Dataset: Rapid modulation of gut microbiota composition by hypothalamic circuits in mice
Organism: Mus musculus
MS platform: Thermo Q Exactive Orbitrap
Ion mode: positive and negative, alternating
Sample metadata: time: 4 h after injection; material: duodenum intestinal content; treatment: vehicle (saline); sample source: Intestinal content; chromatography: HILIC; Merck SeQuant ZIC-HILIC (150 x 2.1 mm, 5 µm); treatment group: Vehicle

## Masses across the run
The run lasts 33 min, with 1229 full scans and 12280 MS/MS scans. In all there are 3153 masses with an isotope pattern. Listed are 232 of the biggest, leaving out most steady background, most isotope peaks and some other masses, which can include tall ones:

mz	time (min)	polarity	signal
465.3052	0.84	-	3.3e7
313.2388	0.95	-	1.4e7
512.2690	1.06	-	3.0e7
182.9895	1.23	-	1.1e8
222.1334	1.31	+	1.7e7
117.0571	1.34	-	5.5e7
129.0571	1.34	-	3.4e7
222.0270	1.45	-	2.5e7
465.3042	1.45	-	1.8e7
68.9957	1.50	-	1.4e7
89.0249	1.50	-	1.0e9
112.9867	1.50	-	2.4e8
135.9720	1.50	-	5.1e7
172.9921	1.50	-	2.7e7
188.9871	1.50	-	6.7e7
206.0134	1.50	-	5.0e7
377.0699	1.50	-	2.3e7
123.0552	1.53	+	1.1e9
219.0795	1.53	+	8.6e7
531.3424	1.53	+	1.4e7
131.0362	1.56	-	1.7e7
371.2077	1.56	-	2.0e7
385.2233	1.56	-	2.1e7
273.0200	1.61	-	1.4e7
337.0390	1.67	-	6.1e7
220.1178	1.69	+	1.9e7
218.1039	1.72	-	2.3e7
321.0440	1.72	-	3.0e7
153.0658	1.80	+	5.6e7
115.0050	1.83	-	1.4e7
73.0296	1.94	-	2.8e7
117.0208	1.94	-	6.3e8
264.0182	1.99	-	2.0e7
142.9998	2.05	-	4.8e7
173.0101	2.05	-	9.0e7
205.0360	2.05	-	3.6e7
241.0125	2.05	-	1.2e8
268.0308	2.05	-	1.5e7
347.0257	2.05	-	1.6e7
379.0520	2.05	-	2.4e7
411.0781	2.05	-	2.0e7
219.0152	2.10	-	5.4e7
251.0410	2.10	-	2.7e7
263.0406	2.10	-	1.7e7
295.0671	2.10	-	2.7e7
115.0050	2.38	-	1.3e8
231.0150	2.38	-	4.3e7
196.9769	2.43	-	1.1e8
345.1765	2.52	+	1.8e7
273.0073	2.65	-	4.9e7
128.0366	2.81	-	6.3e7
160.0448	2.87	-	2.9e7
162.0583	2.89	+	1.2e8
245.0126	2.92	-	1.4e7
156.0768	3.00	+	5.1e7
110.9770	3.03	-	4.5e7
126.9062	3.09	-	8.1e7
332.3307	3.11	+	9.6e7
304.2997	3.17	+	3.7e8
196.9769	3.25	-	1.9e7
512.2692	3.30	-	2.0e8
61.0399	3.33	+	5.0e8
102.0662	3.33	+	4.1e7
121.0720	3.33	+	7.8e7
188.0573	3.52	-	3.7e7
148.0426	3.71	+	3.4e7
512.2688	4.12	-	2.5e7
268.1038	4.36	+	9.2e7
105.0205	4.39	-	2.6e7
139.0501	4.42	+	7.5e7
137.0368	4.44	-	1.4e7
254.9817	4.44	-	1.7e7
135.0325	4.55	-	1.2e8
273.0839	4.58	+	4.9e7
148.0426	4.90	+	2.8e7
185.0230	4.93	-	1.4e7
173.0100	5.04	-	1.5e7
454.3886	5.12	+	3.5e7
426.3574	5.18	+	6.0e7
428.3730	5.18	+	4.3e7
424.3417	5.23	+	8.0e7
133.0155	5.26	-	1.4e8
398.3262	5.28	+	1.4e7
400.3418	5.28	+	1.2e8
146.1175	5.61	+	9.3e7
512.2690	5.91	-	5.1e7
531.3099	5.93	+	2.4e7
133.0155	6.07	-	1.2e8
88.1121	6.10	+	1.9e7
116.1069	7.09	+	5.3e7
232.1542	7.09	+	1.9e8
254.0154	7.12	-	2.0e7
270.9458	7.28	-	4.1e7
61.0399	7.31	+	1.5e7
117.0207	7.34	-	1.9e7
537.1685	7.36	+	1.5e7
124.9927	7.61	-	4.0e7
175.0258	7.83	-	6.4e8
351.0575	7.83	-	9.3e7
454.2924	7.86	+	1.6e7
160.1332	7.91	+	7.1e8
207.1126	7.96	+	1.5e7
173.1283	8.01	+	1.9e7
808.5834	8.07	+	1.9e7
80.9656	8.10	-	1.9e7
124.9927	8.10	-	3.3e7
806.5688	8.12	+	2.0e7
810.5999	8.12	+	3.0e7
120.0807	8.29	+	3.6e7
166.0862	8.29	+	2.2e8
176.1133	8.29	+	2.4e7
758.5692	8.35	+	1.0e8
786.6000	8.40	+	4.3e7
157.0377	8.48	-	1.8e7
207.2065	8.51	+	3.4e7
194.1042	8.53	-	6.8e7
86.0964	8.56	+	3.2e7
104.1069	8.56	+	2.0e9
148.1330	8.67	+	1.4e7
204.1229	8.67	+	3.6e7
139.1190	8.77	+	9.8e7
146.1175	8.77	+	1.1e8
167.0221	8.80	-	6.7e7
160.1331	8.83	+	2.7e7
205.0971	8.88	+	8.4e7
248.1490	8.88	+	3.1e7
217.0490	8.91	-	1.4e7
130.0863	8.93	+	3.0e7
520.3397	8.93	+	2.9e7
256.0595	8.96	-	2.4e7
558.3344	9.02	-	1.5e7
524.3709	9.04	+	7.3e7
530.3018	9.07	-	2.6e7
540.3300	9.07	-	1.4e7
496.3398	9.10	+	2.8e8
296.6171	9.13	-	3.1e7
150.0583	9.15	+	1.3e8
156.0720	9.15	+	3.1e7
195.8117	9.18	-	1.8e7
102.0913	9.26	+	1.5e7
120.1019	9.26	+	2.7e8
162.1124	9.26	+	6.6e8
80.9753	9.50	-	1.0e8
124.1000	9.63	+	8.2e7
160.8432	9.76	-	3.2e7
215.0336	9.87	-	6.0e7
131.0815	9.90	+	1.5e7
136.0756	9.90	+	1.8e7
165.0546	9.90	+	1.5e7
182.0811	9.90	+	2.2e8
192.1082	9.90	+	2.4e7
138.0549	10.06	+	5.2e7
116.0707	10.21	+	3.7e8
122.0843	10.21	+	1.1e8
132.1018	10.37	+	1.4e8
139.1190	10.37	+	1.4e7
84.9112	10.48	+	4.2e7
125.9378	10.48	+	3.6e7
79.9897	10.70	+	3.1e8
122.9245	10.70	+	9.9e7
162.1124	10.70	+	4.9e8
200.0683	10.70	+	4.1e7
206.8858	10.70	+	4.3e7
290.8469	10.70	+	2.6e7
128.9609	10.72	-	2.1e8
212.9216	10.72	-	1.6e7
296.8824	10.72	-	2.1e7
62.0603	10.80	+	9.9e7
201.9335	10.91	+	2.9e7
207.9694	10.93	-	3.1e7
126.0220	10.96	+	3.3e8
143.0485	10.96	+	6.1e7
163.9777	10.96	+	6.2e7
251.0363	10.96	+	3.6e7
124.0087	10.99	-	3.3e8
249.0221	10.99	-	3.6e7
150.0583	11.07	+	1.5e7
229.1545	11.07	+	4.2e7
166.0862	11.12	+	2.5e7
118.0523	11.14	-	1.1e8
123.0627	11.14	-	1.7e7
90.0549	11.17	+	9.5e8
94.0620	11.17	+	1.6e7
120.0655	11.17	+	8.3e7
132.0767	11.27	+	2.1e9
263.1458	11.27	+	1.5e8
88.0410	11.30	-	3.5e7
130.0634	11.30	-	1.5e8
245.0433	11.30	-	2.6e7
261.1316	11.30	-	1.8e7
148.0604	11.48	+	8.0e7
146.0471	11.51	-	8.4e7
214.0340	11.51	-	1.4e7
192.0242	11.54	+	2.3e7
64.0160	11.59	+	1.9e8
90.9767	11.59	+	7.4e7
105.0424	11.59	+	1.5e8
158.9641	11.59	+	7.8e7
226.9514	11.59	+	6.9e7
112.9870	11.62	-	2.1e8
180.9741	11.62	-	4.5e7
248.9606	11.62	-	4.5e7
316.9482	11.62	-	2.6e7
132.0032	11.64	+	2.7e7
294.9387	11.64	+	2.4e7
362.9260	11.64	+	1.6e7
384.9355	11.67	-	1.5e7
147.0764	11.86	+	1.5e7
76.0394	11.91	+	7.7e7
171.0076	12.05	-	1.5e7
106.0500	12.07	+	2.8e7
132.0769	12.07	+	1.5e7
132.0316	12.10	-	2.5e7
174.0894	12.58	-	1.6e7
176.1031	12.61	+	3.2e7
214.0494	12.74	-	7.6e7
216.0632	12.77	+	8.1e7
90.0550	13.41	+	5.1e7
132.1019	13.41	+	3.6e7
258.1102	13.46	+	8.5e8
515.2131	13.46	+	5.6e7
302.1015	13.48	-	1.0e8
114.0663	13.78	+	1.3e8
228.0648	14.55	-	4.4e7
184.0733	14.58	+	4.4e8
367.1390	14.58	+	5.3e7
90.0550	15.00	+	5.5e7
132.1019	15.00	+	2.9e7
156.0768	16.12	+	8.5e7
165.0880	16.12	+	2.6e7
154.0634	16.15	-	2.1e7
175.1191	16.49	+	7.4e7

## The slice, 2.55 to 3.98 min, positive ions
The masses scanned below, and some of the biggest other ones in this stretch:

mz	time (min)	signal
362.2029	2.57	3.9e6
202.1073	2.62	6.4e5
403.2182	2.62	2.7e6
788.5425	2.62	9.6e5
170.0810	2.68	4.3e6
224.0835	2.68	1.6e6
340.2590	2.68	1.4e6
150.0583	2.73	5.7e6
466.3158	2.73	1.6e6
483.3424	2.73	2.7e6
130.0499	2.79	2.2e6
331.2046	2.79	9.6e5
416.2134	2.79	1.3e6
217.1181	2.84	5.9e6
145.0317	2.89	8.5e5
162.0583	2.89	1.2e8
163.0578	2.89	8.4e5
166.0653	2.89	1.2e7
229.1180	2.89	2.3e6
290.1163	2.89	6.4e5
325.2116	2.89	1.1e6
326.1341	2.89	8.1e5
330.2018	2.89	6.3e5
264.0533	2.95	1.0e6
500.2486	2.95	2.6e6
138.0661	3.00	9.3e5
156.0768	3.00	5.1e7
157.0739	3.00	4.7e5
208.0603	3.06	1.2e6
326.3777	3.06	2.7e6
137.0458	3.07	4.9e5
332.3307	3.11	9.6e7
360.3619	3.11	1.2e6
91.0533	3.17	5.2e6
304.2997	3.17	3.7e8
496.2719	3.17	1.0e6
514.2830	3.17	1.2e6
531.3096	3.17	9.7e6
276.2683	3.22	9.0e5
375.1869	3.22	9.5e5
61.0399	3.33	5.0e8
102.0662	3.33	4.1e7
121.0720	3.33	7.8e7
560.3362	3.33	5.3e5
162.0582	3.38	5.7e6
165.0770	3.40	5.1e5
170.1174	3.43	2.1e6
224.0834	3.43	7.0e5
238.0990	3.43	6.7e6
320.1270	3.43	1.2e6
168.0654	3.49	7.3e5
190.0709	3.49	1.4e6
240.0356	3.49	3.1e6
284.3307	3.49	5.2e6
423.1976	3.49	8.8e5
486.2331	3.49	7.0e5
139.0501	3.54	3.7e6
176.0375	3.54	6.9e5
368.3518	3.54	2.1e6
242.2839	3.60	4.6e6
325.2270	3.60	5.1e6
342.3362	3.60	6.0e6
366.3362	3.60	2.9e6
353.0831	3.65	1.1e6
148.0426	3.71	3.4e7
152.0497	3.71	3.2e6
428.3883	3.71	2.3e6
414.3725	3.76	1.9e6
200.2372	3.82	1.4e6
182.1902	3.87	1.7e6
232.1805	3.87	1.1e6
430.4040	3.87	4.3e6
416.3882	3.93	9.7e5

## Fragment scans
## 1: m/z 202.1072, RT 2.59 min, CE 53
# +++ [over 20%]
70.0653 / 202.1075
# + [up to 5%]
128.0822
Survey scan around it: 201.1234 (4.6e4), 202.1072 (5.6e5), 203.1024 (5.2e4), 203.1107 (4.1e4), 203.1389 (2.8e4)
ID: Tentative composition C9H16NO4+.
Fragment ions: 202.1075 C9H16NO4+ (precursor); 70.0653 C4H8N+

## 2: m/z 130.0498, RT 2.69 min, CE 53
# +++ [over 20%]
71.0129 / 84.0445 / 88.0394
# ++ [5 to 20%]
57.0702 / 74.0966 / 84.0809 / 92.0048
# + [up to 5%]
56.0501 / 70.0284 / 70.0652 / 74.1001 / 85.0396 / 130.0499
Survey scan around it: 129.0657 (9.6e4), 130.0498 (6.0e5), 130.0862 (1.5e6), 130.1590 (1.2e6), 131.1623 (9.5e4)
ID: Likely formula C5H7NO3 ([M+H]+, ion C5H8NO3+). The spectrum may be mixed.
Fragment ions: 130.0499 C5H8NO3+ (precursor); 88.0394 C3H6NO2+ (C2H2O lost); 84.0445 C4H6NO+ (CH2O2 lost); 71.0129 C3H3O2+ (C2H5NO lost)

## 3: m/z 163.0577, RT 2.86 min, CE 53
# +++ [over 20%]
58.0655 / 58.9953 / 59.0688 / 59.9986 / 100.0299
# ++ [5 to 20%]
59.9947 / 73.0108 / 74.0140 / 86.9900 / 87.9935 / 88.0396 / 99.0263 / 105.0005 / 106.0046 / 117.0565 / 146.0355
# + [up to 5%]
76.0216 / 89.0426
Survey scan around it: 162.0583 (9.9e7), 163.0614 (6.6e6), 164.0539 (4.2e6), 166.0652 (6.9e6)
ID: Small ions: 88.0396 C3H6NO2+, 58.0655 C3H8N+. The spectrum may be mixed.

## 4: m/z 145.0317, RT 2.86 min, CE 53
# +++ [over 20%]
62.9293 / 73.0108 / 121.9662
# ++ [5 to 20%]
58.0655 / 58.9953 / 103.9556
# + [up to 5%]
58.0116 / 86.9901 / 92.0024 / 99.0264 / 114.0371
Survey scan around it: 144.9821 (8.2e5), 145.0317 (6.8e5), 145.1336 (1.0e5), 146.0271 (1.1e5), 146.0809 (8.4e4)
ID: Composition C6H9O2S+; not identified further. Another ion of the same compound would help confirm this. Much of the strong signal is not assigned to this ion. The spectrum may be mixed.

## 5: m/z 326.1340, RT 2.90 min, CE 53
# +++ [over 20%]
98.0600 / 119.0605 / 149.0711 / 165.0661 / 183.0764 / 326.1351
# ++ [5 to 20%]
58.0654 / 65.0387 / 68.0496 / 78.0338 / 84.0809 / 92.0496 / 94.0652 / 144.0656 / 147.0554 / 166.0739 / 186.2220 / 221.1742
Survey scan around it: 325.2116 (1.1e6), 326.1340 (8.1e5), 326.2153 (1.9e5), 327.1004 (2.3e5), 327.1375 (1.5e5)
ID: Small ions: 144.0656 C6H10NO3+, 119.0605 C7H7N2+, 98.0600 C5H8NO+, 94.0652 C6H8N+, 92.0496 C6H6N+, 84.0809 C5H10N+, 78.0338 C5H4N+, 68.0496 C4H6N+, 65.0387 C5H5+, 58.0654 C3H8N+. Formula candidates: C14H20N3O6+ 0.15.

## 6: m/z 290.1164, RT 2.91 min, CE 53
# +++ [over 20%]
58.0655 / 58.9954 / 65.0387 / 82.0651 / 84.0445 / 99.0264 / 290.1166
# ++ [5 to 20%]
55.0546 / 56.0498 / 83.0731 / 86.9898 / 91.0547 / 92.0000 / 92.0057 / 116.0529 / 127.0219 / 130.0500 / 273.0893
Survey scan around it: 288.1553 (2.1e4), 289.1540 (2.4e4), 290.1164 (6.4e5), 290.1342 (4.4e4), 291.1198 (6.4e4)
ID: Precursor loses NH3 to 273.0893. Formula candidates: C11H20N3O4S+ 0.88. Top candidate: [M+H]+ of C11H19N3O4S. If C11H20N3O4S+: fragment formulas: 130.0500 C5H8NO3+, 127.0219 C6H7OS+, 116.0529 C5H10NS+, 99.0264 C5H7S+, 91.0547 C7H7+, 86.9898 C3H3OS+, 84.0445 C4H6NO+, 82.0651 C5H8N+, 65.0387 C5H5+, 58.9954 C2H3S+, 58.0655 C3H8N+, 56.0498 C3H6N+, 55.0546 C4H7+.

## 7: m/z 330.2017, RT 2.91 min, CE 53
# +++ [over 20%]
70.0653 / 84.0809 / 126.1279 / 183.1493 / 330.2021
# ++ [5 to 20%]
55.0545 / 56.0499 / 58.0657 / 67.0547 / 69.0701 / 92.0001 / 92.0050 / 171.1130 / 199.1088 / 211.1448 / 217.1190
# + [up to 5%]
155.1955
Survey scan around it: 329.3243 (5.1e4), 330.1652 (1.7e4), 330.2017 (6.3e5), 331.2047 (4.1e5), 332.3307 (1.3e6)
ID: Small ions: 171.1130 C8H15N2O2+, 126.1279 C8H16N+, 84.0809 C5H10N+, 70.0653 C4H8N+, 69.0701 C5H9+, 67.0547 C5H7+, 58.0657 C3H8N+, 56.0499 C3H6N+, 55.0545 C4H7+. Possible markers: 84.0809 (lysine or pipecolate immonium), 70.0653 (proline immonium).

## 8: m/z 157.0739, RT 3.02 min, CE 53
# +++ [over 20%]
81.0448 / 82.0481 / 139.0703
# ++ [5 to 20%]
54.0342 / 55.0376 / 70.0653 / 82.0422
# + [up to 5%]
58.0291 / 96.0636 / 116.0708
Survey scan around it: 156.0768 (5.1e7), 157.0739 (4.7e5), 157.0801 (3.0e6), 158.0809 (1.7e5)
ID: Small ions: 81.0448 C4H5N2+, 54.0342 C3H4N+. The spectrum may be mixed.

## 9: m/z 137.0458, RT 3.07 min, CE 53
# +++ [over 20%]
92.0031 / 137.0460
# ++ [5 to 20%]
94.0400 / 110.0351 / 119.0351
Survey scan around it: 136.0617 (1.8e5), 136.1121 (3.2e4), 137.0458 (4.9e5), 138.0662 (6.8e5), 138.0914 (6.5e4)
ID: Likely formula C5H4N4O ([M+H]+, ion C5H5N4O+).
Fragment ions: 137.0460 C5H5N4O+ (precursor); 119.0351 C5H3N4+ (H2O lost); 110.0351 C4H4N3O+ (HCN lost); 94.0400 C4H4N3+ (HNCO lost)
Chance of each structure for C5H4N4O [M+H]+: Hypoxanthine, Oc1ncnc2nc[nH]c12: 36%; Allopurinol, Oc1ncnc2n[nH]cc12: 14%; something else: 50%

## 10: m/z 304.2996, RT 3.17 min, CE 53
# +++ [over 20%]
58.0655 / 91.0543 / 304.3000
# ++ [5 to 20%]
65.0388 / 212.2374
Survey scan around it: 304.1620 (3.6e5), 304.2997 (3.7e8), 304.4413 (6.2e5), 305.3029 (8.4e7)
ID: Benzododecinium, CCCCCCCCCCCC[N+](C)(C)Cc1ccccc1 or a close isomer (C21H38N, [M]+). Likely class: Benzene and substituted derivatives.
Fragment ions: 304.3000 C21H38N+ (precursor); 212.2374 C14H30N+ (C7H8 lost); 91.0543 C7H7+; 65.0388 C5H5+; 58.0655 C3H8N+

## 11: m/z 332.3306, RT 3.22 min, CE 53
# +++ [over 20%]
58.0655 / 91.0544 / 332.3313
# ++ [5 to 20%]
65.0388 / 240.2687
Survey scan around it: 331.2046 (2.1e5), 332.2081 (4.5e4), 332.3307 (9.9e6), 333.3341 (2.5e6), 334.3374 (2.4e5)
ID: Likely Benzyl-dimethyl-tetradecylammonium, CCCCCCCCCCCCCC[N+](C)(C)Cc1ccccc1 or a close isomer (C23H42N, [M]+). Likely class: Benzene and substituted derivatives.
Fragment ions: 332.3313 C23H42N+ (precursor); 240.2687 C16H34N+ (C7H8 lost); 91.0544 C7H7+; 65.0388 C5H5+; 58.0655 C3H8N+
Chance of each structure for C23H42N [M]+: Benzyl-dimethyl-tetradecylammonium, CCCCCCCCCCCCCC[N+](C)(C)Cc1ccccc1: 48%; something else: 52%

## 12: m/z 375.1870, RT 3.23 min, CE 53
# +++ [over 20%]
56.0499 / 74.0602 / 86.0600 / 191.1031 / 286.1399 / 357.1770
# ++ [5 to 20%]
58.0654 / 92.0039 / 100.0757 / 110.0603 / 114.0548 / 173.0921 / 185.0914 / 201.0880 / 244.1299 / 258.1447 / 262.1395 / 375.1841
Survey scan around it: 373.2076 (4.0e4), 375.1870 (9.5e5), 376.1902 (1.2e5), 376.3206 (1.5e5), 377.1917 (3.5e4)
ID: Likely formula C15H26N4O7 ([M+H]+, ion C15H27N4O7+).
Fragment ions: 375.1841 C15H27N4O7+ (precursor); 357.1770 C15H25N4O6+ (H2O lost); 286.1399 C12H20N3O5+ (C3H7NO2 lost); 262.1395 C10H20N3O5+; 258.1447 C11H20N3O4+; 244.1299 C10H18N3O4+; 201.0880 C8H13N2O4+; 191.1031 C7H15N2O4+; 185.0914 C8H13N2O3+; 173.0921 C7H13N2O3+; 114.0548 C5H8NO2+; 110.0603 C6H8NO+; 100.0757 C5H10NO+; 86.0600 C4H8NO+; 74.0602 C3H8NO+; 58.0654 C3H8N+; 56.0499 C3H6N+

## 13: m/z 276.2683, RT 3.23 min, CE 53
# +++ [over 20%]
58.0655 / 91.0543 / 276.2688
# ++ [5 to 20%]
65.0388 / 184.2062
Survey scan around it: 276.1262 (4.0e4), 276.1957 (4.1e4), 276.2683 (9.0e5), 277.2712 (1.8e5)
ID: Composition C19H34N+; not identified further. Likely class: Benzene and substituted derivatives.
Fragment ions: 276.2688 C19H34N+ (precursor); 184.2062 C12H26N+ (C7H8 lost); 91.0543 C7H7+; 65.0388 C5H5+; 58.0655 C3H8N+

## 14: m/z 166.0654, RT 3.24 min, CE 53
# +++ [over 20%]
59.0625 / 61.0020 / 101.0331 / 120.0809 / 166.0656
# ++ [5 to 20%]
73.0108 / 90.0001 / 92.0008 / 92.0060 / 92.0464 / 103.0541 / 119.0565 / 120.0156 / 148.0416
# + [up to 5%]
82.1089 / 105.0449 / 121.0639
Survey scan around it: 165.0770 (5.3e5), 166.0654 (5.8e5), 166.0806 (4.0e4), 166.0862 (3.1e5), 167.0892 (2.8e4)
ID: Unknown.

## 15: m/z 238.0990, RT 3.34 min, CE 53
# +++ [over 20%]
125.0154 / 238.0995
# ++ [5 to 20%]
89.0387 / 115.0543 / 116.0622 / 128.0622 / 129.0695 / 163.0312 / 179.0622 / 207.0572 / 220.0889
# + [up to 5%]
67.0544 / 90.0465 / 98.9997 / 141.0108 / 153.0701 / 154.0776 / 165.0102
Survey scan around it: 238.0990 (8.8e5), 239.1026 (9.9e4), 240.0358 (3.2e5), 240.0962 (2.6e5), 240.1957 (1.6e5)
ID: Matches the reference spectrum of Ketamine. Formula C13H16ClNO, ion [M+H]+, structure c1cccc(Cl)c1C1(NC)CCCCC1=O.
Fragment ions: 238.0995 C13H17ClNO+ (precursor); 220.0889 C13H15ClN+ (H2O lost); 207.0572 C12H12ClO+ (CH5N lost); 179.0622 C11H12Cl+ (C2H5NO lost); 165.0102 C9H6ClO+ (C4H11N lost); 163.0312 C10H8Cl+ (C3H9NO lost); 141.0108 C7H6ClO+ (C6H11N lost); 129.0695 C10H9+; 125.0154 C7H6Cl+ chlorobenzyl; 115.0543 C9H7+; 67.0544 C5H7+

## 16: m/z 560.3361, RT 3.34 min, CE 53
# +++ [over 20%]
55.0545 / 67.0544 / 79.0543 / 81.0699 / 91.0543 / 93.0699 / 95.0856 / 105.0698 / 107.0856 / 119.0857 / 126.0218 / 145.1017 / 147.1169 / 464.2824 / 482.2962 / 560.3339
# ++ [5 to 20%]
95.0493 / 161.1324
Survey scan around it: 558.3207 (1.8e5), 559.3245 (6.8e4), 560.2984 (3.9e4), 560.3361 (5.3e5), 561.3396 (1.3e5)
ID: Small ions: 161.1324 C12H17+, 147.1169 C11H15+, 145.1017 C11H13+, 119.0857 C9H11+, 107.0856 C8H11+, 105.0698 C8H9+, 95.0856 C7H11+, 95.0493 C6H7O+, 93.0699 C7H9+, 91.0543 C7H7+, 81.0699 C6H9+, 79.0543 C6H7+, 67.0544 C5H7+, 55.0545 C4H7+. Possible markers: 91.0543 (benzyl or tropylium).

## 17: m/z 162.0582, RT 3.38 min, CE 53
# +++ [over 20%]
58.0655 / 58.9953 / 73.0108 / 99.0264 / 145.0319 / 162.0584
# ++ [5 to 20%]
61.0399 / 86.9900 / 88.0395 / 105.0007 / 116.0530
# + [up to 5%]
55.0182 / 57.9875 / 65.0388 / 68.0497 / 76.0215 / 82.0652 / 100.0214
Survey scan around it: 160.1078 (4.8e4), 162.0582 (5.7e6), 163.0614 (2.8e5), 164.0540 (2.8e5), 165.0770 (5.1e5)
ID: Likely formula C6H11NO2S ([M+H]+, ion C6H12NO2S+). Likely class: Carboxylic acids and derivatives.
Fragment ions: 162.0584 C6H12NO2S+ (precursor); 145.0319 C6H9O2S+ (NH3 lost); 116.0530 C5H10NS+ (CH2O2 lost); 105.0007 C3H5O2S+ (C3H7N lost); 99.0264 C5H7S+ (CH5NO2 lost); 88.0395 C3H6NO2+ (C3H6S lost); 86.9900 C3H3OS+ (C3H9NO lost); 73.0108 C3H5S+ (C3H7NO2 lost); 58.9953 C2H3S+; 58.0655 C3H8N+
Chance of each structure for C6H11NO2S [M+H]+: CC1(C)NC(C(=O)O)CS1: 29%; 2-ethyl-1,3-thiazolidine-4-carboxylic acid, CCC1NC(C(=O)O)CS1: 24%; 6-methylthiomorpholine-3-carboxylic acid, CC1CNC(C(=O)O)CS1: 4%; something else: 43%

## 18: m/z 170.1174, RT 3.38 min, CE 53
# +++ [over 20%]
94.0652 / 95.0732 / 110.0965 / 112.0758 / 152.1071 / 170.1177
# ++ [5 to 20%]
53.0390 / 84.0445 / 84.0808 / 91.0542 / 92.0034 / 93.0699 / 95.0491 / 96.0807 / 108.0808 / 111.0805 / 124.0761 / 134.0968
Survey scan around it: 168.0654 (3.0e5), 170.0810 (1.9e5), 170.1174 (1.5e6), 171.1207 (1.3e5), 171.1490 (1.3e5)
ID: Composition C9H16NO2+; not identified further.
Fragment ions: 170.1177 C9H16NO2+ (precursor); 152.1071 C9H14NO+ (H2O lost); 134.0968 C9H12N+ (2 H2O lost); 124.0761 C7H10NO+ (C2H6O lost); 112.0758 C6H10NO+ (C3H6O lost); 111.0805 C7H11O+ (C2H5NO lost); 110.0965 C7H12N+ (C2H4O2 lost); 108.0808 C7H10N+ (C2H6O2 lost); 96.0807 C6H10N+ (C3H6O2 lost); 95.0491 C6H7O+ (C3H9NO lost); 94.0652 C6H8N+ (C3H8O2 lost); 93.0699 C7H9+ (C2H7NO2 lost); 91.0542 C7H7+; 84.0808 C5H10N+ (C4H6O2 lost); 84.0445 C4H6NO+ (C5H10O lost); 53.0390 C4H5+

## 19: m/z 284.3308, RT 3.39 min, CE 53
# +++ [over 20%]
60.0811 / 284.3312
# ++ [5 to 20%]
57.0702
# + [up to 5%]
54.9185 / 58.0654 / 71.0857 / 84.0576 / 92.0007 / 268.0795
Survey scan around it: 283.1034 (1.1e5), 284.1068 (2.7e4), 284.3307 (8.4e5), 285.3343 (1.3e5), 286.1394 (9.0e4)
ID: Likely formula C19H42N ([M]+, ion C19H42N+).
Fragment ions: 284.3312 C19H42N+ (precursor); 71.0857 C5H11+; 60.0811 C3H10N+; 58.0654 C3H8N+; 57.0702 C4H9+
Chance of each structure for C19H42N [M]+: cetrimonium, CCCCCCCCCCCCCCCC[N+](C)(C)C: 17%; something else: 83%

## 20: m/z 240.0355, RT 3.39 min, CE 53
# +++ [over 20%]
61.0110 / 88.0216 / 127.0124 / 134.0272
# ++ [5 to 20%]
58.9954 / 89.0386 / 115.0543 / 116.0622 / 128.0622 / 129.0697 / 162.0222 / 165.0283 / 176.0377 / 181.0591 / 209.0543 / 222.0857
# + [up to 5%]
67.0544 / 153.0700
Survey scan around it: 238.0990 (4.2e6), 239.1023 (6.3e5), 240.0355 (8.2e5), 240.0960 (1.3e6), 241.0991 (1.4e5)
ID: Tentative composition C7H14NO4S2+. The spectrum may be mixed.

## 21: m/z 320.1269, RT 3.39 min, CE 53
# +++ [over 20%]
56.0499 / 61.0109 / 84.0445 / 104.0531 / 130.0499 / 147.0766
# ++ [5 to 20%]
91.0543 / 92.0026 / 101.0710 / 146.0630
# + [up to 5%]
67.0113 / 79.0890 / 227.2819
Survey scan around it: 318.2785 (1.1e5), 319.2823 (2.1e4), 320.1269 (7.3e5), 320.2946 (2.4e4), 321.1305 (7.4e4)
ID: Likely N-acetyl-methionyl-glutamine, CSCCC(NC(C)=O)C(=O)NC(CCC(N)=O)C(=O)O or a close isomer (C12H21N3O5S, [M+H]+). Likely class: Carboxylic acids and derivatives.
Fragment ions: 147.0766 C5H11N2O3+; 146.0630 C6H12NOS+; 130.0499 C5H8NO3+; 104.0531 C4H10NS+; 101.0710 C4H9N2O+; 91.0543 C7H7+; 84.0445 C4H6NO+; 61.0109 C2H5S+; 56.0499 C3H6N+

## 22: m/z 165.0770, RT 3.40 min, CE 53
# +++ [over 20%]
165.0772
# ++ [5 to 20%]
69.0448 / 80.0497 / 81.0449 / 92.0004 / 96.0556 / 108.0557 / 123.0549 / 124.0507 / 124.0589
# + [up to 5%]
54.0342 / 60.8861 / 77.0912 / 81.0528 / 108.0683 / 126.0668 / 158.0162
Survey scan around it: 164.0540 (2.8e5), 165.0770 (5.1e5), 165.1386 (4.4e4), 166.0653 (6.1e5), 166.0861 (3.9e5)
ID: Composition C7H9N4O+; not identified further.
Fragment ions: 165.0772 C7H9N4O+ (precursor); 126.0668 C5H8N3O+ (C2HN lost); 124.0507 C5H6N3O+ (C2H3N lost); 123.0549 C6H7N2O+ (CH2N2 lost); 108.0683 C6H8N2+•; 108.0557 C5H6N3+ (C2H3NO lost); 96.0556 C4H6N3+ (C3H3NO lost); 92.0004 C4N2O+•; 81.0449 C4H5N2+ (C3H4N2O lost); 80.0497 C5H6N+ (C2H3N3O lost); 69.0448 C3H5N2+ (C4H4N2O lost); 54.0342 C3H4N+

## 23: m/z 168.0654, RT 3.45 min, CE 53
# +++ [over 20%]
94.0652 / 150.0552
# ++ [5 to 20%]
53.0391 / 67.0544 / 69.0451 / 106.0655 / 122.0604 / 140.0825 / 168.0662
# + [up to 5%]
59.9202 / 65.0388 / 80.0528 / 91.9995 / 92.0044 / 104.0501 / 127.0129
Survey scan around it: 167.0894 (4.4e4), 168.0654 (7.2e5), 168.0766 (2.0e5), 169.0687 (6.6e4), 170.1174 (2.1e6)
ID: Likely formula C8H9NO3 ([M+H]+, ion C8H10NO3+). Likely class: Pyridines and derivatives.
Fragment ions: 168.0662 C8H10NO3+ (precursor); 150.0552 C8H8NO2+ (H2O lost); 122.0604 C7H8NO+ (CH2O2 lost); 106.0655 C7H8N+ (CH2O3 lost); 94.0652 C6H8N+ (C2H2O3 lost); 67.0544 C5H7+; 53.0391 C4H5+

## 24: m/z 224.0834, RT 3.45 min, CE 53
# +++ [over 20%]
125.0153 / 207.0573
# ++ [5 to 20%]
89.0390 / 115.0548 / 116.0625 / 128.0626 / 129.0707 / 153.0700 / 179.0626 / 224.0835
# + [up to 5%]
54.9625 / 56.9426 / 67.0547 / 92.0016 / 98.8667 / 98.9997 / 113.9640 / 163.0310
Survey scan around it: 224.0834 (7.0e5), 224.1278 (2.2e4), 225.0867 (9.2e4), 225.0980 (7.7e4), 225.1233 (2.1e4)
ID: Composition C12H15ClNO+; not identified further. Likely class: Benzene and substituted derivatives.
Fragment ions: 224.0835 C12H15ClNO+ (precursor); 207.0573 C12H12ClO+ (NH3 lost); 179.0626 C11H12Cl+ (CH3NO lost); 163.0310 C10H8Cl+ (C2H7NO lost); 129.0707 C10H9+ (C2H6ClNO lost); 125.0153 C7H6Cl+ (C5H9NO lost); 115.0548 C9H7+; 98.9997 C5H4Cl+; 89.0390 C7H5+

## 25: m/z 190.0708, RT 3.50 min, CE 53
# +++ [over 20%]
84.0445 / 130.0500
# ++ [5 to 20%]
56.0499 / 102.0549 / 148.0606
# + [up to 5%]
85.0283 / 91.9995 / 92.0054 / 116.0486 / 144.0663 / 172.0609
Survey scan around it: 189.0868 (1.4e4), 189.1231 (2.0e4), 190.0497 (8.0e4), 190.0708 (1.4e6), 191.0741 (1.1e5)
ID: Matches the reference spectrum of N-acetyl-dl-glutamic acid. Formula C7H11NO5, ion [M+H]+, structure C(CC(NC(C)=O)C(=O)O)C(=O)O.
Fragment ions: 172.0609 C7H10NO4+ (H2O lost); 148.0606 C5H10NO4+ (C2H2O lost); 144.0663 C6H10NO3+ (CH2O2 lost); 130.0500 C5H8NO3+ from *CC(NC(C)=O)C(=O)O; 102.0549 C4H8NO2+ (C3H4O3 lost); 84.0445 C4H6NO+; 56.0499 C3H6N+

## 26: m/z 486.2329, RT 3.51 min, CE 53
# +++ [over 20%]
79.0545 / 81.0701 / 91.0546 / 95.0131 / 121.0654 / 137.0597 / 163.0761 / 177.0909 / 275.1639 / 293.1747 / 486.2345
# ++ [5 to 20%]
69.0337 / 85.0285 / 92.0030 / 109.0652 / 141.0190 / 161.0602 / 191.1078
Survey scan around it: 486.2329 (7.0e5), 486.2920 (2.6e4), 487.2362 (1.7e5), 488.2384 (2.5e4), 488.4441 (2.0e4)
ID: Likely formula C23H32O10 ([M+NH4]+, ion C23H36NO10+).
Fragment ions: 486.2345 C23H36NO10+ (precursor); 293.1747 C17H25O4+; 275.1639 C17H23O3+; 191.1078 C12H15O2+; 177.0909 C11H13O2+; 163.0761 C10H11O2+; 161.0602 C10H9O2+; 141.0190 C6H5O4+; 137.0597 C8H9O2+; 121.0654 C8H9O+; 109.0652 C7H9O+; 95.0131 C5H3O2+; 91.0546 C7H7+; 85.0285 C4H5O2+; 81.0701 C6H9+; 79.0545 C6H7+; 69.0337 C4H5O+

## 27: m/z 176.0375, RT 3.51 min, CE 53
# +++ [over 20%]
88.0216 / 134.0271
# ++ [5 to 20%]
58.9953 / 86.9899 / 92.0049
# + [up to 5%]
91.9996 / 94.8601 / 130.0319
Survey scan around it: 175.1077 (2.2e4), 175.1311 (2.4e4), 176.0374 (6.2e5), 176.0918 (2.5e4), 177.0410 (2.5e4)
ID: Composition C6H10NO3S+; not identified further.
Fragment ions: 134.0271 C4H8NO2S+ (C2H2O lost); 130.0319 C5H8NOS+ (CH2O2 lost); 88.0216 C3H6NS+ (C3H4O3 lost); 86.9899 C3H3OS+ (C3H7NO2 lost); 58.9953 C2H3S+

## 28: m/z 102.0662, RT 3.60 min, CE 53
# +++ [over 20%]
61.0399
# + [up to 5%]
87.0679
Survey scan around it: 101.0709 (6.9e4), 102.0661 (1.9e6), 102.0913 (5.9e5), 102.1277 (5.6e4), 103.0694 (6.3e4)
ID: Composition C3H8N3O+; not identified further.

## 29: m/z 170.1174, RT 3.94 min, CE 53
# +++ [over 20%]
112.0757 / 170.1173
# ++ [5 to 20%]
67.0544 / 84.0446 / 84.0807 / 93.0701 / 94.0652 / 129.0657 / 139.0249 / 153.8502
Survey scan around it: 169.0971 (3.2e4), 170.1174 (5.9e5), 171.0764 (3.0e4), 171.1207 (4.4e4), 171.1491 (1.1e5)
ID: Likely formula C9H15NO2 ([M+H]+, ion C9H16NO2+).
Fragment ions: 170.1173 C9H16NO2+ (precursor); 112.0757 C6H10NO+ (C3H6O lost); 94.0652 C6H8N+ (C3H8O2 lost); 93.0701 C7H9+ (C2H7NO2 lost); 84.0807 C5H10N+ (C4H6O2 lost); 84.0446 C4H6NO+ (C5H10O lost); 67.0544 C5H7+
Chance of each structure for C9H15NO2 [M+H]+: C=CC1NCC2OC(C)(C)OC12: 6%; 4,4-dimethyl-3,5-dioxa-8-azatricyclo[5.2.1.02,6]decane, CC1(C)OC2C3CNC(C3)C2O1: 4%; something else: 90%

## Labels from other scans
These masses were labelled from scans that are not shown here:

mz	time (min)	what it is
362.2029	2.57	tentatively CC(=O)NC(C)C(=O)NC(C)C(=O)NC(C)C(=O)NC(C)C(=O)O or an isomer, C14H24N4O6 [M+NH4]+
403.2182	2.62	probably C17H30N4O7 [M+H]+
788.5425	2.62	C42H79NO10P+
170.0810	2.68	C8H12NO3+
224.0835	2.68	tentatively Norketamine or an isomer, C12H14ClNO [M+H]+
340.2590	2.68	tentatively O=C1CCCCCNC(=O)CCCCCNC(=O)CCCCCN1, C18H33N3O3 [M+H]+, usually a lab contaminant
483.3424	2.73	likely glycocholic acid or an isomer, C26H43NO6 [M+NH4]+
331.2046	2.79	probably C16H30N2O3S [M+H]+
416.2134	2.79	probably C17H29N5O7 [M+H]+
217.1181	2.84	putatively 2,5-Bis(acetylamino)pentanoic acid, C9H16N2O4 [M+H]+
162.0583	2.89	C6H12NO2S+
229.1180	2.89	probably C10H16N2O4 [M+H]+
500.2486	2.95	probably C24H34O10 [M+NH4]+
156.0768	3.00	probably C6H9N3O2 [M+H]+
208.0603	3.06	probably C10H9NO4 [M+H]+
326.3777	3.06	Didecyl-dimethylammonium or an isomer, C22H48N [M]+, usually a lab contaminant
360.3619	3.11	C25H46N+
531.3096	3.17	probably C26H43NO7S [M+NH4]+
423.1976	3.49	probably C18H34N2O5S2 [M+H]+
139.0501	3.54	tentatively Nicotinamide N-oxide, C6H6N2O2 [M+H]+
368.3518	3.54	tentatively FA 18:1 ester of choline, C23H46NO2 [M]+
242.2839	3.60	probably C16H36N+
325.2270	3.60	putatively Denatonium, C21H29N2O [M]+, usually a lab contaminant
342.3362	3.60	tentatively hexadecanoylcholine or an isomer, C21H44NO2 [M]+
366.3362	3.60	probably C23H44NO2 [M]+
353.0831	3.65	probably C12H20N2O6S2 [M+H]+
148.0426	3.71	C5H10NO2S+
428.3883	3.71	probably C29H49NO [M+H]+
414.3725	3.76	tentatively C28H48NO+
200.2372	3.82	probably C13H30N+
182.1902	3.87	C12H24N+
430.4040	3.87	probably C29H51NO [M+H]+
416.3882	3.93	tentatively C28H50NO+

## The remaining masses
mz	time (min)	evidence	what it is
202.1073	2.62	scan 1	tentatively C9H16NO4+
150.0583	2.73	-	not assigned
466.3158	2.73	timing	probably [M+H]+ of the molecule that gives 483.3424 (likely glycocholic acid or an isomer)
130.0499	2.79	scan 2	probably C5H7NO3 [M+H]+ (the spectrum may be mixed)
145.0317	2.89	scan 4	probably C6H9O2S+ (the spectrum may be mixed)
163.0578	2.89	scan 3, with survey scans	probably an isotope peak of 162.0583
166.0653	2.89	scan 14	not assigned
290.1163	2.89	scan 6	not assigned
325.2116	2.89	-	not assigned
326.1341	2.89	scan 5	not assigned
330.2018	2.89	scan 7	not assigned
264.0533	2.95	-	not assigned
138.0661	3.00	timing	probably [M+H-H2O]+ of the molecule that gives 156.0768 (C6H9N3O2)
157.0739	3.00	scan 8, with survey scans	probably an isotope peak of 156.0768
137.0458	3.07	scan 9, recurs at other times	probably C5H4N4O [M+H]+ (perhaps background, or a peak's tail)
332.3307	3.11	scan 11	likely Benzyl-dimethyl-tetradecylammonium or an isomer, C23H42N [M]+, usually a lab contaminant
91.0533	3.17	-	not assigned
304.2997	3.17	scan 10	Benzododecinium or an isomer, C21H38N [M]+, usually a lab contaminant
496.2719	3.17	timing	probably [M+H-H2O]+ of the molecule that gives 531.3096 (C26H43NO7S)
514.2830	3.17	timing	probably [M+H]+ of the molecule that gives 531.3096 (C26H43NO7S)
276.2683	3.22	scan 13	C19H34N+
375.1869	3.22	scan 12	probably C15H26N4O7 [M+H]+
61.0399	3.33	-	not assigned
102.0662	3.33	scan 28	C3H8N3O+
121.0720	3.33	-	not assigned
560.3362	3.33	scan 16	not assigned
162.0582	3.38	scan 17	probably C6H11NO2S [M+H]+
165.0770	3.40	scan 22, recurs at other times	C7H9N4O+ (perhaps background, or a peak's tail)
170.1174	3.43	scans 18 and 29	probably C9H15NO2 [M+H]+
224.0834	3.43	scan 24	C12H15ClNO+
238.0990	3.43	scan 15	putatively Ketamine, C13H16ClNO [M+H]+
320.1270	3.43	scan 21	likely N-acetyl-methionyl-glutamine or an isomer, C12H21N3O5S [M+H]+
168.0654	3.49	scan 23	probably C8H9NO3 [M+H]+
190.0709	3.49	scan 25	putatively N-acetyl-dl-glutamic acid, C7H11NO5 [M+H]+
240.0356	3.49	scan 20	tentatively C7H14NO4S2+ (the spectrum may be mixed)
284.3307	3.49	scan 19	probably C19H42N [M]+
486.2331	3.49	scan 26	probably C23H32O10 [M+NH4]+
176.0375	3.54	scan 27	C6H10NO3S+
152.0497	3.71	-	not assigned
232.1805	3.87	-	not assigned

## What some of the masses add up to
- At 2.73 min, 2 masses probably come from one molecule, likely glycocholic acid or an isomer (C26H43NO6): 483.3424 [M+NH4]+ and 466.3158 [M+H]+.
- At 3.00 min, 2 masses probably come from one molecule, C6H9N3O2: 156.0768 [M+H]+ and 138.0661 [M+H-H2O]+.
- At 3.17 min, 3 masses probably come from one molecule, C26H43NO7S: 531.3096 [M+NH4]+, 514.2830 [M+H]+ and 496.2719 [M+H-H2O]+.